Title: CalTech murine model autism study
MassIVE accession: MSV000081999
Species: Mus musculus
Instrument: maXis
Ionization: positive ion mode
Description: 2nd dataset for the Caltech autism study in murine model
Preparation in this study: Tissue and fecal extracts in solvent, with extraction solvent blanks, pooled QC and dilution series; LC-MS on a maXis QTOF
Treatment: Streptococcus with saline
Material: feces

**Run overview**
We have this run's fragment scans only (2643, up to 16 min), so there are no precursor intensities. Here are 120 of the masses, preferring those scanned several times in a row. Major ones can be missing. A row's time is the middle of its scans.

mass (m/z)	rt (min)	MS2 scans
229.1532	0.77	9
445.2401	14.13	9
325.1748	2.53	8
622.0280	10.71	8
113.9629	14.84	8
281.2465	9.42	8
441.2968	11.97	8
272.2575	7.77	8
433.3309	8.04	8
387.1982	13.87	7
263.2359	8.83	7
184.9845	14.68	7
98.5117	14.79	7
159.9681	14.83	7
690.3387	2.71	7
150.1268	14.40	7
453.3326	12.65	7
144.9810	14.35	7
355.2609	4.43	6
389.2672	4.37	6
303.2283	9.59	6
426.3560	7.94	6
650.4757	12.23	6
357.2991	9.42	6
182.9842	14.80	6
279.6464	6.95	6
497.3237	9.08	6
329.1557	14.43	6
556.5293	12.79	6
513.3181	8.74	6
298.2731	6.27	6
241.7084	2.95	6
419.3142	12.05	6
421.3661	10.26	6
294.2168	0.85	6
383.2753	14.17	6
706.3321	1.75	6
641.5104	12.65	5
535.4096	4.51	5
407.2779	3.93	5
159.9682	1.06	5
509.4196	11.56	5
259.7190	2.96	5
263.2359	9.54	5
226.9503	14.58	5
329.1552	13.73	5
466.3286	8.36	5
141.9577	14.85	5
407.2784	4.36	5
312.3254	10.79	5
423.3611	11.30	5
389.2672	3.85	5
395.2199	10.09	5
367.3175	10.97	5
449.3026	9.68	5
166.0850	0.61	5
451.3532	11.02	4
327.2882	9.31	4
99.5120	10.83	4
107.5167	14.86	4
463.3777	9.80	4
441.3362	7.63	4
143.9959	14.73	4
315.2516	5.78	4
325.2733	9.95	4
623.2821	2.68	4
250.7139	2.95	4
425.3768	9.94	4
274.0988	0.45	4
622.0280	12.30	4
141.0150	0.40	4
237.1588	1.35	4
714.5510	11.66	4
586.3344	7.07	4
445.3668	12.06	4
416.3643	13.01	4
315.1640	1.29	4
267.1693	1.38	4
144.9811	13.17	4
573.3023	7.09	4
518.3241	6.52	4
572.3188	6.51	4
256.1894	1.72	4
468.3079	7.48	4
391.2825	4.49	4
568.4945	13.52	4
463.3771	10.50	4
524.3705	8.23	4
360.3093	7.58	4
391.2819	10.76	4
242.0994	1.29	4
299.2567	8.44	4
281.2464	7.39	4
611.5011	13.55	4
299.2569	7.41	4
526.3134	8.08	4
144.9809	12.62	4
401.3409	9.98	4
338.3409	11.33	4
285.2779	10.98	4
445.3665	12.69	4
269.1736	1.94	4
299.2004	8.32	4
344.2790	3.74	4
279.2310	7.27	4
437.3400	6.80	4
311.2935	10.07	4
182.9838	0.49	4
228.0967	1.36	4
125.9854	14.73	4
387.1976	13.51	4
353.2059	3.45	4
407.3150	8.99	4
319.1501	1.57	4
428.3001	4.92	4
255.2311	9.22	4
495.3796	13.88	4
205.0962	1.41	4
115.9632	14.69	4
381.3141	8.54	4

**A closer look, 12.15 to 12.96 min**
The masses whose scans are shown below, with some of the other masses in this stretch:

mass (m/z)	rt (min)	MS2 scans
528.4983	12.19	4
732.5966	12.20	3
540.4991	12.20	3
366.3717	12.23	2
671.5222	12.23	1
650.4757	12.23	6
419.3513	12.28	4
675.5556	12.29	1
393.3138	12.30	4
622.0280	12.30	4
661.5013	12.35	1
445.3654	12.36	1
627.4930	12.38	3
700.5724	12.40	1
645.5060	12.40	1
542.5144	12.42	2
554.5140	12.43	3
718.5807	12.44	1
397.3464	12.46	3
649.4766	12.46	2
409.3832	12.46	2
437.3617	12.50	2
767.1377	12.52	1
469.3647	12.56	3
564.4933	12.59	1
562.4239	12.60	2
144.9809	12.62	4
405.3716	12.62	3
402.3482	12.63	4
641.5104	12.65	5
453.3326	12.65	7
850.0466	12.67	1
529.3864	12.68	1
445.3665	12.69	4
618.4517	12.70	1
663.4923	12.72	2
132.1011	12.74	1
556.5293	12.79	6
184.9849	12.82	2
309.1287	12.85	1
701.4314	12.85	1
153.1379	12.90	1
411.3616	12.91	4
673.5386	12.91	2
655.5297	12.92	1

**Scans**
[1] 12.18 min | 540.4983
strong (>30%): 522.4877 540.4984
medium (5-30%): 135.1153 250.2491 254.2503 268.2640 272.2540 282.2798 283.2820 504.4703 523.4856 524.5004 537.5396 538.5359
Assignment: Ion formula C33H66NO4+; adduct and structure open.

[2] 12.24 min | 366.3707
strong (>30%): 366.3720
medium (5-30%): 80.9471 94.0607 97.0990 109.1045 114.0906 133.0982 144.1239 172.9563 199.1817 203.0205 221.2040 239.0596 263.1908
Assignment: Tentative composition C24H48NO+. This scan alone may not settle the call. Much of the strong signal is not assigned to this ion.

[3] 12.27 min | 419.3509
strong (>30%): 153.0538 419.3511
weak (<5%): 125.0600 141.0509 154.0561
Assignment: Ion C27H47O3+, likely [M+H]+ of C27H46O3; structure open. (p = 0.91).
Possible structures for C27H46O3 [M+H]+ (probability):
- CCCCCCCCCCCCCCCCCCCCC1=CC(=O)C=C(OC)C1=O (in silico): 8%
- COc1c(O)cc(O)cc1CCC(C)CCCC(C)CCCC(C)CCC=C(C)C: 4%
- not listed: 88%
Peak assignments:
- 419.3511 precursor
- 153.0538 C8H9O3+
- 125.0600 C7H9O2+

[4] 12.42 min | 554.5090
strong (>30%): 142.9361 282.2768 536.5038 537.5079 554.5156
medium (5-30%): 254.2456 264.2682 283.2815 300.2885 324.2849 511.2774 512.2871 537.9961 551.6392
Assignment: Formula: undetermined. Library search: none.

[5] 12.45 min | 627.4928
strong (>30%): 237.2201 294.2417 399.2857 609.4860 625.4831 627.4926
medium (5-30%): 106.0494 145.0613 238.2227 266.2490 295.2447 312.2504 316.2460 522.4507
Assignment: Ion C35H67N2O7+, likely [M+H]+ of C35H66N2O7; structure open. (p = 0.95). Likely class: Carboxylic acids and derivatives.
Possible structures for C35H66N2O7 [M+H]+ (probability):
- NAGlySer 14:0/16:0, CCCCCCCCCCCCCC(=O)OC(CCCCCCCC)CCCCCCC(=O)NCC(=O)NC(CO)C(=O)O: 8%
- CCCCCCCCCCCCCC(=O)OC(CCCCCCCCCCCCC)CC(=O)NCC(=O)NC(CO)C(=O)O (in silico): 4%
- CC(C)CCCCCCCCCCC(=O)OC(CCCCCCCCCCC(C)C)CC(=O)NCC(=O)NC(CO)C(=O)O (in silico): 4%
- not listed: 84%
Peak assignments:
- 627.4926 precursor
- 522.4507 C32H60NO4+
- 399.2857 C21H39N2O5+
- 316.2460 C17H34NO4+
- 312.2504 C18H34NO3+
- 294.2417 C18H32NO2+
- 237.2201 C16H29O+
- 106.0494 C3H8NO3+

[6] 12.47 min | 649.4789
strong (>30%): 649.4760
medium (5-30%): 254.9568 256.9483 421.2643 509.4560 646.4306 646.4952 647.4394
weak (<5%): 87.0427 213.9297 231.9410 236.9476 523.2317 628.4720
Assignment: Ion formula C35H66N2NaO7+; adduct and structure open. Another ion of the same compound would help confirm this.

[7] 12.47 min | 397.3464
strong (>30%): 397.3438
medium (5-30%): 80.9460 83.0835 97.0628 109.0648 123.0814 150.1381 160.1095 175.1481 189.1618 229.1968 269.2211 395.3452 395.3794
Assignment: Tentative composition C28H45O+. This scan alone may not settle the call.

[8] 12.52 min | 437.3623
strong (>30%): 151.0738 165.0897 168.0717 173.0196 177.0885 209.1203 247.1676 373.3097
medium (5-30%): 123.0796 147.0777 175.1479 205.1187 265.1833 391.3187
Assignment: Tentative composition C27H49O4+. Much of the strong signal is not assigned to this ion.

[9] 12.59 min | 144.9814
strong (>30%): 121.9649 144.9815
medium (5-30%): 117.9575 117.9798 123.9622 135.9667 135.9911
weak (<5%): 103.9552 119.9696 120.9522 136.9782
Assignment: Likely inorganic or metal-containing ion. This scan alone may not settle the call. (p = 0.74)

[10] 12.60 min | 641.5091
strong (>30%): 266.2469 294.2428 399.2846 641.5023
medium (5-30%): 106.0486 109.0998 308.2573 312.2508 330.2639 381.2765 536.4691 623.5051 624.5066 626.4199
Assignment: Ion C36H69N2O7+, likely [M+H]+ of C36H68N2O7; structure open. (p = 0.90). Likely class: Carboxylic acids and derivatives.
Possible structures for C36H68N2O7 [M+H]+ (probability):
- NAGlySer 15:0/16:0, CCCCCCCCCCCCCCC(=O)OC(CCCCCCCC)CCCCCCC(=O)NCC(=O)NC(CO)C(=O)O: 11%
- CC(C)CCCCCCCCCCCC(=O)OC(CCCCCCCCCCC(C)C)CC(=O)NCC(=O)NC(CO)C(=O)O: 10%
- not listed: 79%
Peak assignments:
- 641.5023 precursor
- 624.5066 C36H68N2O6+•
- 399.2846 C21H39N2O5+
- 330.2639 C18H36NO4+
- 312.2508 C18H34NO3+
- 308.2573 C19H34NO2+
- 294.2428 C18H32NO2+
- 266.2469 C17H32NO+
- 109.0998 C8H13+
- 106.0486 C3H8NO3+

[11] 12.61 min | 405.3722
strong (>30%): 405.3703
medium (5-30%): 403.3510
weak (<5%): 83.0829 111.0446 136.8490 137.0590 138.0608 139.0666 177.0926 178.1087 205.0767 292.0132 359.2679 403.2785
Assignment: Tentative composition C27H49O2+. This scan alone may not settle the call.

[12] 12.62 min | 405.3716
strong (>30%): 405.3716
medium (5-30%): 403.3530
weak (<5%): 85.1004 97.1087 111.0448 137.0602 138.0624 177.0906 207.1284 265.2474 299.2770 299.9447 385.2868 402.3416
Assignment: Tentative composition C27H49O2+.

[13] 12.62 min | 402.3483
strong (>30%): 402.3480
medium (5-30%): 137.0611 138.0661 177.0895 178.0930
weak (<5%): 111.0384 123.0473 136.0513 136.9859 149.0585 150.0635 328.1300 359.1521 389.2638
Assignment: Formula: undetermined. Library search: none.

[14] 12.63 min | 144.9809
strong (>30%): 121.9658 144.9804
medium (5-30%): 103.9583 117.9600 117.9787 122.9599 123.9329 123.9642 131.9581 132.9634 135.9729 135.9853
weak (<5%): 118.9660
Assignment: Likely inorganic or metal-containing ion. (p = 0.80)

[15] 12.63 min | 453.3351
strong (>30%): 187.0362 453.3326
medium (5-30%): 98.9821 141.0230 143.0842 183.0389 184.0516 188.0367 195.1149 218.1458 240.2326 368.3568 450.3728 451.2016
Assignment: Tentative composition C30H45O3+.

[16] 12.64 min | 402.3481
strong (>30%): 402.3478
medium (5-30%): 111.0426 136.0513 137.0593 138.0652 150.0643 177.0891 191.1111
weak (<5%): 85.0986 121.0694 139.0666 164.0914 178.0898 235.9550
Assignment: Candidate ion formulas, none certain: C23H49NO2P+, score 0.14. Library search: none.

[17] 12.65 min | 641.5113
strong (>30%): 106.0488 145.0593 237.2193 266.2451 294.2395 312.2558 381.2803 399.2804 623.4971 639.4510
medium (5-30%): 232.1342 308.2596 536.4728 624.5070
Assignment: Ion formula C36H69N2O7+; adduct and structure open. This scan alone may not settle the call.

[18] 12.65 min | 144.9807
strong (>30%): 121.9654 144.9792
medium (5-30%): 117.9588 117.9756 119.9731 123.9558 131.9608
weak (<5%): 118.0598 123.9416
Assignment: Likely inorganic or metal-containing ion. (p = 0.80)

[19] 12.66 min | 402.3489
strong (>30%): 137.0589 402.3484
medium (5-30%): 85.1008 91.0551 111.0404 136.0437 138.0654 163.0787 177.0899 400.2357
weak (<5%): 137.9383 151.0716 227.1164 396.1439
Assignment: Low-mass fragments fit 138.0654 C6H8N3O+, 85.1008 C6H13+. Formula: undetermined. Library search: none.

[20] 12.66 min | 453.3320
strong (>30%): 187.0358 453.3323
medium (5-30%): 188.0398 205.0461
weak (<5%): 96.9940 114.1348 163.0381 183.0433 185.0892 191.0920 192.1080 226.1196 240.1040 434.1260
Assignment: Tentative composition C30H45O3+. This scan alone may not settle the call.

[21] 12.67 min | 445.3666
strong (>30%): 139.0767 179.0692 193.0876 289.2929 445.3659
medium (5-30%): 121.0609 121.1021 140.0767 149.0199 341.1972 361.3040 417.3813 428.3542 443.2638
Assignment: Tentative composition C29H49O3+.

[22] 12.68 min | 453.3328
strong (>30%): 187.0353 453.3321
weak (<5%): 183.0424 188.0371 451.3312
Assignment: Tentative composition C30H45O3+. This scan alone may not settle the call.

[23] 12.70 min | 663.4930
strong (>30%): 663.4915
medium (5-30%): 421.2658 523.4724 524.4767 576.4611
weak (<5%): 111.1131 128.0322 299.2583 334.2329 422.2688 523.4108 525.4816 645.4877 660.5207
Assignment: Comes out with scan 10, and the two masses fit one molecule, C36H68N2O7, as [M+H]+ there and [M+Na]+ here. Tentatively CCCCCCCCCCCCCCCCCC(=O)OC(CCCCCC)CCCCCC(=O)NCC(=O)NC(CO)C(=O)O or a related isomer (C36H68N2O7, [M+Na]+). (p = 0.52). Likely class: Carboxylic acids and derivatives. Another ion of the same compound would help confirm this.
Peak assignments:
- 663.4915 precursor
- 576.4611 C35H62NO5+
- 523.4724 C33H63O4+
- 421.2658 C21H38N2NaO5+
- 334.2329 C18H33NNaO3+
- 299.2583 C18H35O3+

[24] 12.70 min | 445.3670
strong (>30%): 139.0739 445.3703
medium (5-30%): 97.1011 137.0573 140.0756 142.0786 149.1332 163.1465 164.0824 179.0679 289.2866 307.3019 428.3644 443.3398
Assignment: Candidate ion formulas, none certain: C29H49O3+, score 0.86. Under C29H49O3+: fragments: 289.2866 C21H37+, 163.1465 C12H19+, 139.0739 C8H11O2+, 97.1011 C7H13+. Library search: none.

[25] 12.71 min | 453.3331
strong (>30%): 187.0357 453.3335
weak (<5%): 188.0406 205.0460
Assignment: Tentative composition C28H46NaO3+. (p = 0.58).
Possible structures for C28H46O3 [M+Na]+ (probability):
- Cc1c(O)cc2c(c1C=O)OC(C)(CCCC(C)CCCC(C)CCCC(C)C)CC2: 11%
- Cc1cc(O)c(C=O)c2c1OC(C)(CCCC(C)CCCC(C)CCCC(C)C)CC2: 10%
- CC(=O)c1c(O)ccc2c1OC(C)(CCCC(C)CCCC(C)CCCC(C)C)CC2: 6%
- CC(=O)c1cc2c(cc1O)OC(C)(CCCC(C)CCCC(C)CCCC(C)C)CC2: 4%
- not listed: 69%
Peak assignments:
- 453.3335 precursor
- 187.0357 C9H8NaO3+

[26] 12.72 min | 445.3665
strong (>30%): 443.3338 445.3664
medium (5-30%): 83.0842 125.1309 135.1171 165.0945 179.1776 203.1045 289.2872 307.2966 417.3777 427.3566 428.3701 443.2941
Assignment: Tentative composition C29H49O3+.

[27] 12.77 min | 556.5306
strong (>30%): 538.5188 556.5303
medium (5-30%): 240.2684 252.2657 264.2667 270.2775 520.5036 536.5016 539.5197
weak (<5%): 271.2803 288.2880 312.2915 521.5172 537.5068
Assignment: Ion C34H70NO4+, likely [M+H]+ of C34H69NO4; structure open. (p = 0.98). Likely class: Sphingolipids.
Peak assignments:
- 556.5303 precursor
- 538.5188 C34H68NO3+ (loss of H2O)
- 520.5036 C34H66NO2+ (loss of 2 H2O)
- 288.2880 C17H38NO2+
- 270.2775 C17H36NO+
- 264.2667 C18H34N+
- 240.2684 C16H34N+

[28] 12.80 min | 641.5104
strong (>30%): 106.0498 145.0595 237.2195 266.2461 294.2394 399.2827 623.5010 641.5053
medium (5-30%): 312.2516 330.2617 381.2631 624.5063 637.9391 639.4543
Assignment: Appears at about the same time as scan 23, and the two masses fit one molecule, C36H68N2O7, as [M+Na]+ there and [M+H]+ here. That would make the ion C36H69N2O7+.
Possible structures for C36H68N2O7 [M+H]+ (probability):
- Topostin D (D640), CCCCCCCCCCCCCC(CC(=O)NCC(=O)NC(CO)C(=O)O)OC(=O)CCCCCCCCCCCC(C)C: 14%
- CC(C)CCCCCCCCCCCC(=O)OC(CCCCCCCCCCC(C)C)CC(=O)NCC(=O)NC(CO)C(=O)O: 14%
- NAGlySer 15:0/16:0, CCCCCCCCCCCCCCC(=O)OC(CCCCCCCC)CCCCCCC(=O)NCC(=O)NC(CO)C(=O)O: 4%
- not listed: 68%
Peak assignments:
- 641.5053 precursor
- 399.2827 C21H39N2O5+
- 381.2631 C22H37O5+
- 330.2617 C18H36NO4+
- 312.2516 C18H34NO3+
- 266.2461 C17H32NO+
- 237.2195 C16H29O+
- 145.0595 C5H9N2O3+
- 106.0498 C3H8NO3+

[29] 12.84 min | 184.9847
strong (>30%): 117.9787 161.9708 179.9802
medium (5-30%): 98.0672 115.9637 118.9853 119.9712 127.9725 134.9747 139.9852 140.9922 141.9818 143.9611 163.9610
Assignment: Likely inorganic or metal-containing ion. (p = 0.80)

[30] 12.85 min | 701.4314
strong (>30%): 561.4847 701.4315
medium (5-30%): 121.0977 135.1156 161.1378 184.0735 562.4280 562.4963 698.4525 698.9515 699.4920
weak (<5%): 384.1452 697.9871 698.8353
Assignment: Low-mass fragments fit 135.1156 C10H15+. Formula: undetermined. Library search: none.

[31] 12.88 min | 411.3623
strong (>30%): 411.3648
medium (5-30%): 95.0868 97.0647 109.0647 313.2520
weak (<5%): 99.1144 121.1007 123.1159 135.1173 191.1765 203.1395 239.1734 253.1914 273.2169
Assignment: Low-mass fragments fit 123.1159 C9H15+, 121.1007 C9H13+, 109.0647 C7H9O+, 97.0647 C6H9O+. Candidate ion formulas, none certain: C29H47O+, score 0.45. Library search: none.

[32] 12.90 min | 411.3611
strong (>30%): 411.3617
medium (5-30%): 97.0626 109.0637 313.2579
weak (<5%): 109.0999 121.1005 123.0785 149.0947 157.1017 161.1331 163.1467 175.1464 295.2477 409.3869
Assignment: Tentative composition C29H47O+.

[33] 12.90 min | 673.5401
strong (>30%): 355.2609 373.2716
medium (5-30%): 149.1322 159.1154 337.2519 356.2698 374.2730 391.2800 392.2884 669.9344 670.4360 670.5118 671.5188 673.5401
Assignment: Tentatively CCCCCCCCC=CCCCCCCCC(=O)OC1CCC2(C)C(C1)CC(O)C1C2CC(O)C2(C)C(C(C)CCC(=O)O)CCC12 or a related isomer (C42H72O6, [M+H]+). (p = 0.58). Likely class: Steroids and steroid derivatives.
Peak assignments:
- 673.5401 precursor
- 391.2800 C24H39O4+
- 373.2716 C24H37O3+
- 356.2698 C24H36O2+•
- 355.2609 C24H35O2+
- 337.2519 C24H33O+
- 159.1154 C12H15+
- 149.1322 C11H17+

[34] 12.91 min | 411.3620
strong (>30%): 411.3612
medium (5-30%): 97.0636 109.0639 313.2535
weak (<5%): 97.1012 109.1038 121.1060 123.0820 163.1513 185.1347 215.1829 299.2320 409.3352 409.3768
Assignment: Tentative composition C29H47O+. This scan alone may not settle the call.

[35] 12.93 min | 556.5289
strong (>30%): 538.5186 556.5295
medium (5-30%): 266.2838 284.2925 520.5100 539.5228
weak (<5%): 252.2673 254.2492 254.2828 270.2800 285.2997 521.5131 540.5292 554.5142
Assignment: Probably Cer 34:0;O3, C34H69NO4, as [M+H]+. (p = 0.85).
Peak assignments:
- 556.5295 precursor
- 538.5186 C34H68NO3+ (loss of H2O)
- 284.2925 C18H38NO+
- 266.2838 C18H36N+
- 254.2828 C17H36N+
- 252.2673 C17H34N+

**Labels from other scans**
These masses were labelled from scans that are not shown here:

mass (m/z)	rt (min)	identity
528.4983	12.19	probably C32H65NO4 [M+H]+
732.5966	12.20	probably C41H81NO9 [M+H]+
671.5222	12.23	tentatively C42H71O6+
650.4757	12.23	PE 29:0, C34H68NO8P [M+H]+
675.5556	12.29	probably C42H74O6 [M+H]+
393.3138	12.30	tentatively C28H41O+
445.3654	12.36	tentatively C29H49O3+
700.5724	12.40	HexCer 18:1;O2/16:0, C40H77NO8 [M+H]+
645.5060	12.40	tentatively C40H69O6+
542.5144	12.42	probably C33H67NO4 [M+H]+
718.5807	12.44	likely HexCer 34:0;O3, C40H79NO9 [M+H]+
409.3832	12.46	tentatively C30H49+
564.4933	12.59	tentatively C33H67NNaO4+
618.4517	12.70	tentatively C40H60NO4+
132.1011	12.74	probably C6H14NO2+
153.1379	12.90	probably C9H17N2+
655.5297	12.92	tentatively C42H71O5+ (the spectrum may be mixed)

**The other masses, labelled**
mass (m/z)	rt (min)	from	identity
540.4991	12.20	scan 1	probably C33H66NO4+
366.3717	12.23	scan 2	tentatively C24H48NO+ (the spectrum may be mixed)
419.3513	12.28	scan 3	probably C27H46O3 [M+H]+
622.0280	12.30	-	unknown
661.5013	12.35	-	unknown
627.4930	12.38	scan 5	probably C35H66N2O7 [M+H]+
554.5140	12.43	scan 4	unknown
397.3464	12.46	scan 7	tentatively C28H45O+
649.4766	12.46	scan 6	probably C35H66N2NaO7+
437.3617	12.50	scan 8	tentatively C27H49O4+ (the spectrum may be mixed)
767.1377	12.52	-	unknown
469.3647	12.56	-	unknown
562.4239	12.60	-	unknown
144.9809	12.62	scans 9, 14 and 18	probably an inorganic or metal-containing ion
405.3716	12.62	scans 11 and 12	tentatively C27H49O2+
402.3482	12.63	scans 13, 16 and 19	unknown
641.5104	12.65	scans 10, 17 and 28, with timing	probably [M+H]+ of the molecule that gives 663.4923 (C36H68N2O7)
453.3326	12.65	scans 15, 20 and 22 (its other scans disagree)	tentatively C30H45O3+
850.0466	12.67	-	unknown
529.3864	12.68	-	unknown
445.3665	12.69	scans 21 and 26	tentatively C29H49O3+
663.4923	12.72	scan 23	tentatively CCCCCCCCCCCCCCCCCC(=O)OC(CCCCCC)CCCCCC(=O)NCC(=O)NC(CO)C(=O)O or an isomer, C36H68N2O7 [M+Na]+
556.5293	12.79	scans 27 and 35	likely Cer 34:0;O3, C34H69NO4 [M+H]+
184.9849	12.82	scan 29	probably an inorganic or metal-containing ion
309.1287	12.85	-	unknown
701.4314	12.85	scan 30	unknown
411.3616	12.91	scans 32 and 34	tentatively C29H47O+
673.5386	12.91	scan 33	tentatively CCCCCCCCC=CCCCCCCCC(=O)OC1CCC2(C)C(C1)CC(O)C1C2CC(O)C2(C)C(C(C)CCC(=O)O)CCC12 or an isomer, C42H72O6 [M+H]+

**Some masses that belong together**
- At 12.72 min, 2 masses probably come from one molecule, tentatively CCCCCCCCCCCCCCCCCC(=O)OC(CCCCCC)CCCCCC(=O)NCC(=O)NC(CO)C(=O)O or an isomer (C36H68N2O7): 663.4923 [M+Na]+ and 641.5104 [M+H]+.